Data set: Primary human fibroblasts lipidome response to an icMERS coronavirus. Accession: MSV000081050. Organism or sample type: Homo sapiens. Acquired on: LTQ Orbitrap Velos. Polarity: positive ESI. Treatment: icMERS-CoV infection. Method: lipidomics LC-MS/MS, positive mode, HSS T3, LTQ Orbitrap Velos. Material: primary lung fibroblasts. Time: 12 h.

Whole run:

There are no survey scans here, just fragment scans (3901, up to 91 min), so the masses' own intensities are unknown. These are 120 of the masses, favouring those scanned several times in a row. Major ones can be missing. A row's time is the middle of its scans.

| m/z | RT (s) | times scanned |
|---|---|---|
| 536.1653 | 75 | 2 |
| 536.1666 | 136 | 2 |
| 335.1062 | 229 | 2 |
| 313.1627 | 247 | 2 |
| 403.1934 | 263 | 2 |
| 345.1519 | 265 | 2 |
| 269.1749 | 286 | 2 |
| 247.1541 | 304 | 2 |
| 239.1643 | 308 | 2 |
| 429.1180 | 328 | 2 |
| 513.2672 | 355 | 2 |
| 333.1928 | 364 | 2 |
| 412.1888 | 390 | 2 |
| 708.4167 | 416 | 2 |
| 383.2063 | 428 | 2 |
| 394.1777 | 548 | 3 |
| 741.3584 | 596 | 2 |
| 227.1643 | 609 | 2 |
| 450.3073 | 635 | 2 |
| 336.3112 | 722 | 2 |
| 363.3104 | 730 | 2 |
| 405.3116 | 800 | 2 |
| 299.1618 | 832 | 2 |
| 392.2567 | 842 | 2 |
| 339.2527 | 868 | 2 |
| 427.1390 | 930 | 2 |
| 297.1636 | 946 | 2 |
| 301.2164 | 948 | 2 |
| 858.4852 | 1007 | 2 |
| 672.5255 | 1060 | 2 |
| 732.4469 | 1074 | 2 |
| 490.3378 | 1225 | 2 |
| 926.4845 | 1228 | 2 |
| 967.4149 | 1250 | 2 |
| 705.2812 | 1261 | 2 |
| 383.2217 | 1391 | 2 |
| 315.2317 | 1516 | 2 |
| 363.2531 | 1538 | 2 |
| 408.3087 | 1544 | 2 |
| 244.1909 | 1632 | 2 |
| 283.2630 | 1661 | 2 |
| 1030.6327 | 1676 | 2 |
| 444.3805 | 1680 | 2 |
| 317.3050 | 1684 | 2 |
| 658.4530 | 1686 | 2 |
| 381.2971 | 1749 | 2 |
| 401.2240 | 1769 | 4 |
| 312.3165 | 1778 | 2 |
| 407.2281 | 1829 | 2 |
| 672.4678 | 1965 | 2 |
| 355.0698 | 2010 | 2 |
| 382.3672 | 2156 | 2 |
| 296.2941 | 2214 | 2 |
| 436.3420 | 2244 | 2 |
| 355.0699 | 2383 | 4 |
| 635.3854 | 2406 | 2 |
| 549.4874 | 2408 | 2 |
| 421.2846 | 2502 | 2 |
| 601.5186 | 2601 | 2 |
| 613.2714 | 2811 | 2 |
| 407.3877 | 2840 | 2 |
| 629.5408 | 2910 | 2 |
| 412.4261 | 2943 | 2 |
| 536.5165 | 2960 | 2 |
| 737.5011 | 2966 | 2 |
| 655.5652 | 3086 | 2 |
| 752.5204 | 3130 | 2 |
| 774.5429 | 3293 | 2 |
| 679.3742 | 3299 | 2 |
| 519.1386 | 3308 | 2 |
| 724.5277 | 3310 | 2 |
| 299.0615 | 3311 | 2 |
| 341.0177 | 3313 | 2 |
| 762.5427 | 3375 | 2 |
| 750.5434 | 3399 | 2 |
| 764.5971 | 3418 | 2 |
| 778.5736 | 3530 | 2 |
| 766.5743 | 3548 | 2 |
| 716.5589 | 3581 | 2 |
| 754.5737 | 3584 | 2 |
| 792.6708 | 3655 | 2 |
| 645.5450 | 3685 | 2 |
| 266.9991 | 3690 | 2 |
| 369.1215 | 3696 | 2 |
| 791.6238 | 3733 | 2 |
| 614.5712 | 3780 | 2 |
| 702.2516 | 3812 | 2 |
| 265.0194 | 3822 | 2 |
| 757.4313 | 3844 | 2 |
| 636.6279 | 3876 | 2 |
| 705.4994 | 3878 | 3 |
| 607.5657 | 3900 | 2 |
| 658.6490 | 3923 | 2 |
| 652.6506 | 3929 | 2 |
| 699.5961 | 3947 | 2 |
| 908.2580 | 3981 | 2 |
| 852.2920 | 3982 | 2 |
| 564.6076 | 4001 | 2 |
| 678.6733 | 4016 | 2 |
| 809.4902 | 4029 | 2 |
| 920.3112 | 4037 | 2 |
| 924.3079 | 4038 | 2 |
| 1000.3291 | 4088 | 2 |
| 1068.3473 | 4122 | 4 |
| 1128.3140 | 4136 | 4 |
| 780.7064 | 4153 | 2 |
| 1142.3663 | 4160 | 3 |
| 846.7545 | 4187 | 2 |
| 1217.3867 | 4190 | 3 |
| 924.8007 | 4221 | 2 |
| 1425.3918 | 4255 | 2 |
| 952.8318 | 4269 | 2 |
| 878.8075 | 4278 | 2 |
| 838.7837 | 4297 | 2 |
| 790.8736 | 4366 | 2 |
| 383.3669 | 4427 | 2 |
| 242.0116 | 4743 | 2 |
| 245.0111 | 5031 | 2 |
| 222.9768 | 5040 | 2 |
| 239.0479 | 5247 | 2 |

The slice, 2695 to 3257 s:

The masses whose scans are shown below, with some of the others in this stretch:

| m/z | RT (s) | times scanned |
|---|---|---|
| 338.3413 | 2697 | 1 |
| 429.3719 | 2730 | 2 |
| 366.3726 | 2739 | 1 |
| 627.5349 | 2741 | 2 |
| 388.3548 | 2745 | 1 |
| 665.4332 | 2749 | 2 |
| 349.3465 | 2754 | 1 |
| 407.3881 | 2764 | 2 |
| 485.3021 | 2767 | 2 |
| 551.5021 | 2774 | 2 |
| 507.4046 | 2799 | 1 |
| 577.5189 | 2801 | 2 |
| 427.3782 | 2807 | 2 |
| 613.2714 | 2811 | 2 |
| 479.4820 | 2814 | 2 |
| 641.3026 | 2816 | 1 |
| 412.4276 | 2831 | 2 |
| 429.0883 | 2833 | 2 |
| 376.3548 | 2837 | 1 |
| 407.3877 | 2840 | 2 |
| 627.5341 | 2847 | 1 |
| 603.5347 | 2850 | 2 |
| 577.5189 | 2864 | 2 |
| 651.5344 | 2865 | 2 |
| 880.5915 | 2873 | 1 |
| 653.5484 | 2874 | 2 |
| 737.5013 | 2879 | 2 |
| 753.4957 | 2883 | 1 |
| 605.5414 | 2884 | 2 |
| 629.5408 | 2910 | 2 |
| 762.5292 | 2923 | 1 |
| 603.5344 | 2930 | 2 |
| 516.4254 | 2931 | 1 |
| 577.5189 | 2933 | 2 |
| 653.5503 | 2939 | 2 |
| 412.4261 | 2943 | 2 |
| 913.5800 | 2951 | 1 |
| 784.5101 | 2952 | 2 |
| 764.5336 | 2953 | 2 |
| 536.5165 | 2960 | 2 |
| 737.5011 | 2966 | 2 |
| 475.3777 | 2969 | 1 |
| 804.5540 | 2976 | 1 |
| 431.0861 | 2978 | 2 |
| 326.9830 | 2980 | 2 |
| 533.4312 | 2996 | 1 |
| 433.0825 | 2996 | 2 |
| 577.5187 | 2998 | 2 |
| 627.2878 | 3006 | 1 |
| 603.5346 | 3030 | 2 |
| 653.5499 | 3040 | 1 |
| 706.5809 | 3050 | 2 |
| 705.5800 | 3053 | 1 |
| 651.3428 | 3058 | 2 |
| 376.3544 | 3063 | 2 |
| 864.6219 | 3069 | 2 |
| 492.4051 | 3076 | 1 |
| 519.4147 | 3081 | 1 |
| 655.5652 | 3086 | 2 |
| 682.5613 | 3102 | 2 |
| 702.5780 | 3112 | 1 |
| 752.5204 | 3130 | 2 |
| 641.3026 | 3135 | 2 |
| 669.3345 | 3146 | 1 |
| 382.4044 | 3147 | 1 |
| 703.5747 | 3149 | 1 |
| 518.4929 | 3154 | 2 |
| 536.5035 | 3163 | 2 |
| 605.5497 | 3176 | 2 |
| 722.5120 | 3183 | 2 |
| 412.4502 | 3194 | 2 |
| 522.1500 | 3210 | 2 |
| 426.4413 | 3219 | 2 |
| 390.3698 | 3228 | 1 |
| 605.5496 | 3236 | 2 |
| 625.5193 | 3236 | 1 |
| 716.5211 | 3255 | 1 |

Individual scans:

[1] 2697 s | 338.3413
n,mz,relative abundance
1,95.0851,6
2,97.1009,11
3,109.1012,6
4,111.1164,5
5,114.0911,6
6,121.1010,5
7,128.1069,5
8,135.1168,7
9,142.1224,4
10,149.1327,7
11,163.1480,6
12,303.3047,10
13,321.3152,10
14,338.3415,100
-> Likely formula C22H43NO ([M+H]+, ion C22H44NO+). Likely class: Fatty Acyls.
Fragment ions: 95.0851: C7H11+; 97.1009: C7H13+; 109.1012: C8H13+; 111.1164: C8H15+; 114.0911: C6H12NO+; 121.1010: C9H13+; 128.1069: C7H14NO+; 135.1168: C10H15+; 142.1224: C8H16NO+; 149.1327: C11H17+; 163.1480: C12H19+; 303.3047: C22H39+ (loss of H2O + NH3); 321.3152: C22H41O+ (loss of NH3); 338.3415: precursor

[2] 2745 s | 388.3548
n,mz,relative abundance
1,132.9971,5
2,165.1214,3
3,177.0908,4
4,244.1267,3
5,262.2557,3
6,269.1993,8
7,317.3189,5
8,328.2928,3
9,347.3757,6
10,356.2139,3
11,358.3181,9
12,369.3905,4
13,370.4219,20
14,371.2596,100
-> The ion is C24H47NNaO+. This ion alone may not settle the call. Some main peaks are unassigned, so the spectrum may be mixed.

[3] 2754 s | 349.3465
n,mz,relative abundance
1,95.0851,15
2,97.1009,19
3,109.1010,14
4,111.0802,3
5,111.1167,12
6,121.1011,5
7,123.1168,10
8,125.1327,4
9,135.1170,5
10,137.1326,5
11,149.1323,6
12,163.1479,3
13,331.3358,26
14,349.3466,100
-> Probably FA 24:1, C24H46O2, as [M+H-H2O]+.
Fragment ions: 95.0851: C7H11+; 97.1009: C7H13+; 109.1010: C8H13+; 111.0802: C7H11O+; 111.1167: C8H15+; 121.1011: C9H13+; 123.1168: C9H15+; 125.1327: C9H17+; 135.1170: C10H15+; 137.1326: C10H17+; 149.1323: C11H17+; 163.1479: C12H19+; 331.3358: C24H43+ (loss of H2O); 349.3466: precursor

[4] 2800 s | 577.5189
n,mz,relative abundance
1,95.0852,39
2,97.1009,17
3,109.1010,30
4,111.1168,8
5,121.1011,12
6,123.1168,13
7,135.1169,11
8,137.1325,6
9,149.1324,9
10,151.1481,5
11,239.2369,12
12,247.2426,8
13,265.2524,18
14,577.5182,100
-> The ion is C37H69O4+. Likely class: Glycerolipids.
Fragment ions: 95.0852: C7H11+; 97.1009: C7H13+; 109.1010: C8H13+; 111.1168: C8H15+; 121.1011: C9H13+; 123.1168: C9H15+; 135.1169: C10H15+; 137.1325: C10H17+; 149.1324: C11H17+; 151.1481: C11H19+; 239.2369: C16H31O+; 247.2426: C18H31+; 265.2524: C18H33O+; 577.5182: precursor

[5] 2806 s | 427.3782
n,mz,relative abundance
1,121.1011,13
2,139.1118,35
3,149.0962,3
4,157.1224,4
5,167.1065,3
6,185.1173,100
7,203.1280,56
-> Likely formula C26H50O4 ([M+H]+, ion C26H51O4+). Likely class: Fatty Acyls.
Chance of each structure for C26H50O4 [M+H]+: bis (2ethylhexyl) sebacate, CCCCC(CC)COC(=O)CCCCCCCCC(=O)OCC(CC)CCCC 0.22; Dioctyl sebacate, CCCCCCCCOC(=O)CCCCCCCCC(=O)OCCCCCCCC 0.09; not listed 0.69
Fragment ions: 121.1011: C9H13+; 139.1118: C9H15O+; 185.1173: C10H17O3+; 203.1280: C10H19O4+

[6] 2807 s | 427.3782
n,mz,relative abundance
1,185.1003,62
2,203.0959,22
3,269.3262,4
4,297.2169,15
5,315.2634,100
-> The ion is C26H51O4+. A better scan would help confirm this. Some main peaks are unassigned, so the spectrum may be mixed.

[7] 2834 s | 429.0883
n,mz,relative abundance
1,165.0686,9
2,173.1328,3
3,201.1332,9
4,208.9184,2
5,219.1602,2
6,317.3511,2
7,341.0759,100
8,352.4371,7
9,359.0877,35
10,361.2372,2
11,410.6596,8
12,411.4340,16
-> Likely siloxane background ion. A better scan would help confirm this.

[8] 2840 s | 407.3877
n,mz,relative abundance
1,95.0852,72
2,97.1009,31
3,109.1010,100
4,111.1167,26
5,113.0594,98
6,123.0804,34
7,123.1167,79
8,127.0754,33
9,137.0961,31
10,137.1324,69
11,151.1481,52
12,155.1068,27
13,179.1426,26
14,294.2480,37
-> The ion is C27H51O2+.
Fragment ions: 95.0852: C7H11+; 97.1009: C7H13+; 109.1010: C8H13+; 111.1167: C8H15+; 113.0594: C6H9O2+; 123.0804: C8H11O+; 123.1167: C9H15+; 127.0754: C7H11O2+; 137.0961: C9H13O+; 137.1324: C10H17+; 151.1481: C11H19+; 155.1068: C9H15O2+; 179.1426: C12H19O+

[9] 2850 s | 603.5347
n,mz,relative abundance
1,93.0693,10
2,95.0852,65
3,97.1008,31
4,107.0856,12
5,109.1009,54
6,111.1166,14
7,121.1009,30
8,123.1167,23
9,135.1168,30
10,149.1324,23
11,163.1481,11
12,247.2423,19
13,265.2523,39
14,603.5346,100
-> Likely formula C39H72O5 ([M+H-H2O]+, ion C39H71O4+). Likely class: Glycerolipids.
Fragment ions: 93.0693: C7H9+; 95.0852: C7H11+; 97.1008: C7H13+; 107.0856: C8H11+; 109.1009: C8H13+; 111.1166: C8H15+; 121.1009: C9H13+; 123.1167: C9H15+; 135.1168: C10H15+; 149.1324: C11H17+; 163.1481: C12H19+; 247.2423: C18H31+; 265.2523: C18H33O+; 603.5346: precursor

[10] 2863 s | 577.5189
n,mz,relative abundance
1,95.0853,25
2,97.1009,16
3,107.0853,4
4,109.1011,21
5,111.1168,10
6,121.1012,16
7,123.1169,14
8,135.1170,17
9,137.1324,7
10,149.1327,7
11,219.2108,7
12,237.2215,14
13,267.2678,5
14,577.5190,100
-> The ion is C37H69O4+. Likely class: Glycerolipids.
Fragment ions: 95.0853: C7H11+; 97.1009: C7H13+; 107.0853: C8H11+; 109.1011: C8H13+; 111.1168: C8H15+; 121.1012: C9H13+; 123.1169: C9H15+; 135.1170: C10H15+; 137.1324: C10H17+; 149.1327: C11H17+; 219.2108: C16H27+; 237.2215: C16H29O+; 267.2678: C18H35O+; 577.5190: precursor

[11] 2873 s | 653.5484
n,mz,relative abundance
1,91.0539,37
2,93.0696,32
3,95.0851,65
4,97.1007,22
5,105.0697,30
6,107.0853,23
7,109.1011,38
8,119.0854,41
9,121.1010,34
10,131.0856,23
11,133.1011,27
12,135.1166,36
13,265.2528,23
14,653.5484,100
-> The ion is C43H73O4+. Likely class: Glycerolipids.
Fragment ions: 91.0539: C7H7+; 93.0696: C7H9+; 95.0851: C7H11+; 97.1007: C7H13+; 105.0697: C8H9+; 107.0853: C8H11+; 109.1011: C8H13+; 119.0854: C9H11+; 121.1010: C9H13+; 131.0856: C10H11+; 133.1011: C10H13+; 135.1166: C10H15+; 265.2528: C18H33O+; 653.5484: precursor

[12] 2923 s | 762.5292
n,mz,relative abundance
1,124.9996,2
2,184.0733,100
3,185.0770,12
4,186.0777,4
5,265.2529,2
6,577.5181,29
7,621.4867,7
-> A weak lead: PS 34:1, C40H76NO10P, [M+H]+.
Fragment ions: 184.0733: C5H15NO4P+; 577.5181: C37H69O4+; 621.4867: C34H70O7P+

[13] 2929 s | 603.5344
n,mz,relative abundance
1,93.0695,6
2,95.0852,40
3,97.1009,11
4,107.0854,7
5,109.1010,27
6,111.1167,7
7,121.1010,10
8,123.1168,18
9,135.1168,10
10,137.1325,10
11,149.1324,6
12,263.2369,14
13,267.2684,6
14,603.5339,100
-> Likely formula C39H72O5 ([M+H-H2O]+, ion C39H71O4+). Likely class: Glycerolipids.
Fragment ions: 93.0695: C7H9+; 95.0852: C7H11+; 97.1009: C7H13+; 107.0854: C8H11+; 109.1010: C8H13+; 111.1167: C8H15+; 121.1010: C9H13+; 123.1168: C9H15+; 135.1168: C10H15+; 137.1325: C10H17+; 149.1324: C11H17+; 263.2369: C18H31O+; 267.2684: C18H35O+; 603.5339: precursor

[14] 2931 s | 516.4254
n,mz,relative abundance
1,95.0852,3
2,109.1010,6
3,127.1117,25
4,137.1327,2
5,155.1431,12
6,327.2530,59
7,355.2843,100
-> Likely formula C29H54O6 ([M+NH4]+, ion C29H58NO6+). Likely class: Glycerolipids.
Fragment ions: 109.1010: C8H13+; 127.1117: C8H15O+; 155.1431: C10H19O+; 327.2530: C19H35O4+; 355.2843: C21H39O4+

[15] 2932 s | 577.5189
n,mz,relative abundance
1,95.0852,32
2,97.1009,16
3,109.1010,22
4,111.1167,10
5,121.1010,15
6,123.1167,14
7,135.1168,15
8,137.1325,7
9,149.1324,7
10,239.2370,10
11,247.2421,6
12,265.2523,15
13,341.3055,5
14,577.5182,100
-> The ion is C37H69O4+. Likely class: Glycerolipids.
Fragment ions: 95.0852: C7H11+; 97.1009: C7H13+; 109.1010: C8H13+; 111.1167: C8H15+; 121.1010: C9H13+; 123.1167: C9H15+; 135.1168: C10H15+; 137.1325: C10H17+; 149.1324: C11H17+; 239.2370: C16H31O+; 247.2421: C18H31+; 265.2523: C18H33O+; 341.3055: C21H41O3+; 577.5182: precursor

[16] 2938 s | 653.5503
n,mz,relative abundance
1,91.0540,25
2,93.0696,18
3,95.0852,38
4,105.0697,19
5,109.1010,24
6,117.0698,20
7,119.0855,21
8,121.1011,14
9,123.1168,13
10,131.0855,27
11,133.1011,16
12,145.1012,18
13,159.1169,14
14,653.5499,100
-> The ion is C43H73O4+. Likely class: Glycerolipids.
Fragment ions: 91.0540: C7H7+; 93.0696: C7H9+; 95.0852: C7H11+; 105.0697: C8H9+; 109.1010: C8H13+; 117.0698: C9H9+; 119.0855: C9H11+; 121.1011: C9H13+; 123.1168: C9H15+; 131.0855: C10H11+; 133.1011: C10H13+; 145.1012: C11H13+; 159.1169: C12H15+; 653.5499: precursor

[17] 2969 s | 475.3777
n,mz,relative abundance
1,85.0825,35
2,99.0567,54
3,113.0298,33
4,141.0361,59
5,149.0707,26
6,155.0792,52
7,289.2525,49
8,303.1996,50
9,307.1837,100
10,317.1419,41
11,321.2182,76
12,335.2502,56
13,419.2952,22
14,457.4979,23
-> Best ion formula, uncertain: C30H51O4+. A better scan would help confirm this. Some main peaks are unassigned, so the spectrum may be mixed.

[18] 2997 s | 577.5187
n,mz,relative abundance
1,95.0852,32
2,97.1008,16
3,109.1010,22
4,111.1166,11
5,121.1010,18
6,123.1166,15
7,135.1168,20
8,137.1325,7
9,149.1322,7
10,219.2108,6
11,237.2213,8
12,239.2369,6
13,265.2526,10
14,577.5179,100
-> The ion is C37H69O4+. Likely class: Glycerolipids.
Fragment ions: 95.0852: C7H11+; 97.1008: C7H13+; 109.1010: C8H13+; 111.1166: C8H15+; 121.1010: C9H13+; 123.1166: C9H15+; 135.1168: C10H15+; 137.1325: C10H17+; 149.1322: C11H17+; 219.2108: C16H27+; 237.2213: C16H29O+; 239.2369: C16H31O+; 265.2526: C18H33O+; 577.5179: precursor

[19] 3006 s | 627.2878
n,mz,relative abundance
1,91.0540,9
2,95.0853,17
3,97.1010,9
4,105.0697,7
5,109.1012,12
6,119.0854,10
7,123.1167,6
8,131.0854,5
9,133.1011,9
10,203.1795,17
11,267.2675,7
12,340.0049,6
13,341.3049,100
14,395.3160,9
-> Candidate ion formulas, none certain: C27H47O16+ 0.20. Small ions: 133.1011 C10H13+, 131.0854 C10H11+, 123.1167 C9H15+, 119.0854 C9H11+, 109.1012 C8H13+, 105.0697 C8H9+, 97.1010 C7H13+, 95.0853 C7H11+, 91.0540 C7H7+.

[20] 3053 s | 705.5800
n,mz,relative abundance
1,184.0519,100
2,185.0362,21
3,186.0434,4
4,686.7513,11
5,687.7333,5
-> Candidate ion formulas, none certain: C40H82O7P+ 0.13.

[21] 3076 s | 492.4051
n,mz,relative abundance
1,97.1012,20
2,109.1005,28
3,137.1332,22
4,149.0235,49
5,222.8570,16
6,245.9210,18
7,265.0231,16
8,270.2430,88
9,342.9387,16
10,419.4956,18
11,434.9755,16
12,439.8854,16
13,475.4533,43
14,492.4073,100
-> Best ion formula, uncertain: C30H54NO4+.
Fragment ions: 97.1012: C7H13+; 109.1005: C8H13+; 137.1332: C10H17+; 149.0235: C8H5O3+; 270.2430: C16H32NO2+; 492.4073: precursor

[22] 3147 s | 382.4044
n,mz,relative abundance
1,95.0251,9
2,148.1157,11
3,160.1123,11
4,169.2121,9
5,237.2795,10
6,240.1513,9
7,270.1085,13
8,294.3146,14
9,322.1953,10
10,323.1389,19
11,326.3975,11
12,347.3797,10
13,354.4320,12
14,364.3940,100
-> Best ion formula, uncertain: C25H52NO+.
Fragment ions: 294.3146: C20H40N+ (loss of C5H12O); 364.3940: C25H50N+ (loss of H2O)

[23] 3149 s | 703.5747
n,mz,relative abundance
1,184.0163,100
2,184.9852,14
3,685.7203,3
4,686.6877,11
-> A weak lead: SM 34:1;O2, C39H79N2O6P, [M+H]+.
Fragment ions: 184.0163: C7H7NO3P+

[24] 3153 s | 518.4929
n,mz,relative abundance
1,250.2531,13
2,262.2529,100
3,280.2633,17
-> Likely formula C34H65NO3 ([M+H-H2O]+, ion C34H64NO2+).
Fragment ions: 250.2531: C17H32N+; 262.2529: C18H32N+; 280.2633: C18H34NO+

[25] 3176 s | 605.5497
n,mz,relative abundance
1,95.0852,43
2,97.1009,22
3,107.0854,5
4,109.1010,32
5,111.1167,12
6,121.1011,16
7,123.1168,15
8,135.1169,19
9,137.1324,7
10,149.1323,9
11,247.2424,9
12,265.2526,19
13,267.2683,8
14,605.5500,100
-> Likely formula C39H74O5 ([M+H-H2O]+, ion C39H73O4+). Likely class: Glycerolipids.
Fragment ions: 95.0852: C7H11+; 97.1009: C7H13+; 107.0854: C8H11+; 109.1010: C8H13+; 111.1167: C8H15+; 121.1011: C9H13+; 123.1168: C9H15+; 135.1169: C10H15+; 137.1324: C10H17+; 149.1323: C11H17+; 247.2424: C18H31+; 265.2526: C18H33O+; 267.2683: C18H35O+; 605.5500: precursor

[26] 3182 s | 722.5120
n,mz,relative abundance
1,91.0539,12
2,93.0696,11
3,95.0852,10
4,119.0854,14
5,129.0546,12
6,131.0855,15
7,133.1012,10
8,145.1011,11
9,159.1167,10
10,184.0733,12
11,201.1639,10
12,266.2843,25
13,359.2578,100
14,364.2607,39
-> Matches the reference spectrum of PE O-36:6: C41H72NO7P, ion [M+H]+. (ether phosphatidylethanolamine).
Fragment ions: 91.0539: C7H7+; 93.0696: C7H9+; 95.0852: C7H11+; 119.0854: C9H11+; 129.0546: C6H9O3+; 131.0855: C10H11+; 133.1012: C10H13+; 145.1011: C11H13+; 159.1167: C12H15+; 184.0733: C5H15NO4P+; 201.1639: C15H21+; 266.2843: C18H36N+; 359.2578: C23H35O3+; 364.2607: C18H39NO4P+

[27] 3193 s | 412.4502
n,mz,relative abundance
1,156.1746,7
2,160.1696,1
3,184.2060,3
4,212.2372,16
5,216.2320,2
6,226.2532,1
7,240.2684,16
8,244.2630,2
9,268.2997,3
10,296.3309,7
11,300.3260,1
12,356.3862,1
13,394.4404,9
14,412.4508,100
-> Likely formula C27H57NO ([M+H]+, ion C27H58NO+). Likely class: Organonitrogen compounds.
Fragment ions: 156.1746: C10H22N+; 160.1696: C9H22NO+; 184.2060: C12H26N+; 212.2372: C14H30N+; 216.2320: C13H30NO+; 240.2684: C16H34N+; 244.2630: C15H34NO+; 268.2997: C18H38N+; 296.3309: C20H42N+; 300.3260: C19H42NO+; 394.4404: C27H56N+ (loss of H2O); 412.4508: precursor

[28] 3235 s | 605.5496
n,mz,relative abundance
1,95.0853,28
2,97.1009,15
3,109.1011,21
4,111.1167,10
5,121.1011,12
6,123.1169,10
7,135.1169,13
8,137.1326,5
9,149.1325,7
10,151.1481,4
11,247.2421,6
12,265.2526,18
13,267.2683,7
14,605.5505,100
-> Likely formula C39H74O5 ([M+H-H2O]+, ion C39H73O4+). Likely class: Glycerolipids.
Fragment ions: 95.0853: C7H11+; 97.1009: C7H13+; 109.1011: C8H13+; 111.1167: C8H15+; 121.1011: C9H13+; 123.1169: C9H15+; 135.1169: C10H15+; 137.1326: C10H17+; 149.1325: C11H17+; 151.1481: C11H19+; 247.2421: C18H31+; 265.2526: C18H33O+; 267.2683: C18H35O+; 605.5505: precursor

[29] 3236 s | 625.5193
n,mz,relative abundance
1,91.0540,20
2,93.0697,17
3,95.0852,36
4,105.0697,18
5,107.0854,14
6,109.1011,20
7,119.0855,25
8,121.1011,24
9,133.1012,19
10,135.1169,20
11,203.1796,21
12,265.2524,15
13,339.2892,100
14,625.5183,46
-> Likely formula C41H70O5 ([M+H-H2O]+, ion C41H69O4+). Likely class: Glycerolipids.
Fragment ions: 91.0540: C7H7+; 93.0697: C7H9+; 95.0852: C7H11+; 105.0697: C8H9+; 107.0854: C8H11+; 109.1011: C8H13+; 119.0855: C9H11+; 121.1011: C9H13+; 133.1012: C10H13+; 135.1169: C10H15+; 203.1796: C15H23+; 265.2524: C18H33O+; 339.2892: C21H39O3+; 625.5183: precursor

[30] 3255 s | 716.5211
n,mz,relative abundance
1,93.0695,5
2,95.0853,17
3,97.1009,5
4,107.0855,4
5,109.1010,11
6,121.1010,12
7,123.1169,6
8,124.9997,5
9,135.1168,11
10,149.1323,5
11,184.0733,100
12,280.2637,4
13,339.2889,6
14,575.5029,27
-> The ion is C39H75NO8P+. Likely class: Glycerophospholipids.
Fragment ions: 93.0695: C7H9+; 95.0853: C7H11+; 97.1009: C7H13+; 107.0855: C8H11+; 109.1010: C8H13+; 121.1010: C9H13+; 123.1169: C9H15+; 124.9997: C2H6O4P+; 135.1168: C10H15+; 149.1323: C11H17+; 184.0733: C5H15NO4P+; 280.2637: C18H34NO+; 339.2889: C21H39O3+; 575.5029: C37H67O4+

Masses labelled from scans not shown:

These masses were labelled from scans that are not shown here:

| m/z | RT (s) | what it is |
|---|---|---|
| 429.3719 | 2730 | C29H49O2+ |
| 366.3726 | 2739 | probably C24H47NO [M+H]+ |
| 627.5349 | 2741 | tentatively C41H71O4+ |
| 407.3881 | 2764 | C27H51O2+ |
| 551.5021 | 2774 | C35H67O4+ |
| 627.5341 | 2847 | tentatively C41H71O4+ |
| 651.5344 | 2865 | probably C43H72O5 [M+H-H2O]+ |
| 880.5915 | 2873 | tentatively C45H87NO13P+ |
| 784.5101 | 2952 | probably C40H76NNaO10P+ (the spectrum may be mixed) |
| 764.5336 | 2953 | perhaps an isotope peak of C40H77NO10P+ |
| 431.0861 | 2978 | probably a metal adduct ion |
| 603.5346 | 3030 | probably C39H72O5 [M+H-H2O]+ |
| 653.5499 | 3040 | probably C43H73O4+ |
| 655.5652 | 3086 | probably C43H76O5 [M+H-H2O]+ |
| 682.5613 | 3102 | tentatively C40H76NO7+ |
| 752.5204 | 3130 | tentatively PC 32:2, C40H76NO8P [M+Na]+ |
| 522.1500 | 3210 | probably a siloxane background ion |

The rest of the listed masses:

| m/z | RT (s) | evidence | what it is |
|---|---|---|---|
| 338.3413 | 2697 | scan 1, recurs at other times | probably C22H43NO [M+H]+ (perhaps background, or a peak's tail) |
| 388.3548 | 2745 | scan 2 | probably C24H47NNaO+ (the spectrum may be mixed) |
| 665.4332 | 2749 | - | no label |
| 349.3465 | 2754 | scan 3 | likely FA 24:1, C24H46O2 [M+H-H2O]+ |
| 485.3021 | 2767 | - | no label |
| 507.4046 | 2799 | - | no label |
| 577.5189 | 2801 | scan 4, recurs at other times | C37H69O4+ (perhaps background, or a peak's tail) |
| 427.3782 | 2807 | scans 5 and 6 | probably C26H50O4 [M+H]+ |
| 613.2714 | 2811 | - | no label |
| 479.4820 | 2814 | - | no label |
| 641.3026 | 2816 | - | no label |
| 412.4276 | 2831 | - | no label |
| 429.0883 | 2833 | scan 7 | probably a siloxane background ion |
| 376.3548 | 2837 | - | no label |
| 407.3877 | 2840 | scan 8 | C27H51O2+ |
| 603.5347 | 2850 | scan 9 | probably C39H72O5 [M+H-H2O]+ |
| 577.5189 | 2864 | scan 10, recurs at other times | C37H69O4+ (perhaps background, or a peak's tail) |
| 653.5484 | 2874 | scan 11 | C43H73O4+ |
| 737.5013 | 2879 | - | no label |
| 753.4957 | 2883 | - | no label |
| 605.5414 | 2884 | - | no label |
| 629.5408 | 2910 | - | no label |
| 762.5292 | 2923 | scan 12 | tentatively PS 34:1, C40H76NO10P [M+H]+ |
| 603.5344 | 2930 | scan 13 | probably C39H72O5 [M+H-H2O]+ |
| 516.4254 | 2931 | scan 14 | probably C29H54O6 [M+NH4]+ |
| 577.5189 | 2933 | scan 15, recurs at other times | C37H69O4+ (perhaps background, or a peak's tail) |
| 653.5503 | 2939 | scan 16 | C43H73O4+ |
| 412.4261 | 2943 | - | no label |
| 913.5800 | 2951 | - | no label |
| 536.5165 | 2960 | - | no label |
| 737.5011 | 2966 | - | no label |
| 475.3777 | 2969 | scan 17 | tentatively C30H51O4+ (the spectrum may be mixed) |
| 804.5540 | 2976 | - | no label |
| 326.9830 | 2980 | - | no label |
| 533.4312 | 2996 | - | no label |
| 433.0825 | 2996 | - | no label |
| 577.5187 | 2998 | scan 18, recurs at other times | C37H69O4+ (perhaps background, or a peak's tail) |
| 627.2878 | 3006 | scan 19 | no label |
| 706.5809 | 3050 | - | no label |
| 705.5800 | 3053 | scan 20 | no label |
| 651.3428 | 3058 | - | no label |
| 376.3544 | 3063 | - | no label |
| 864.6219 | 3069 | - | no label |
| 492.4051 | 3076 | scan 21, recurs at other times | tentatively C30H54NO4+ (perhaps background, or a peak's tail) |
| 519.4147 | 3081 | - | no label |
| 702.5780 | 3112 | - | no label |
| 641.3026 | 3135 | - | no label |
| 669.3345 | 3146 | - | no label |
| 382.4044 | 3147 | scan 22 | tentatively C25H52NO+ |
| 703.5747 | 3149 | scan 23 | tentatively SM 34:1;O2, C39H79N2O6P [M+H]+ |
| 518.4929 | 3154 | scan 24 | probably C34H65NO3 [M+H-H2O]+ |
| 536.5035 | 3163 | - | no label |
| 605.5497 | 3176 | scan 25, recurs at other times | probably C39H74O5 [M+H-H2O]+ (perhaps background, or a peak's tail) |
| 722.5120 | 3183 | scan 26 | putatively PE O-36:6, C41H72NO7P [M+H]+ |
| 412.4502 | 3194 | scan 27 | probably C27H57NO [M+H]+ |
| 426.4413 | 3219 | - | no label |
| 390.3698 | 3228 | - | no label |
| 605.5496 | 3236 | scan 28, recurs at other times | probably C39H74O5 [M+H-H2O]+ (perhaps background, or a peak's tail) |
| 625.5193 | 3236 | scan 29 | probably C41H70O5 [M+H-H2O]+ |
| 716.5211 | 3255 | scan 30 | C39H75NO8P+ |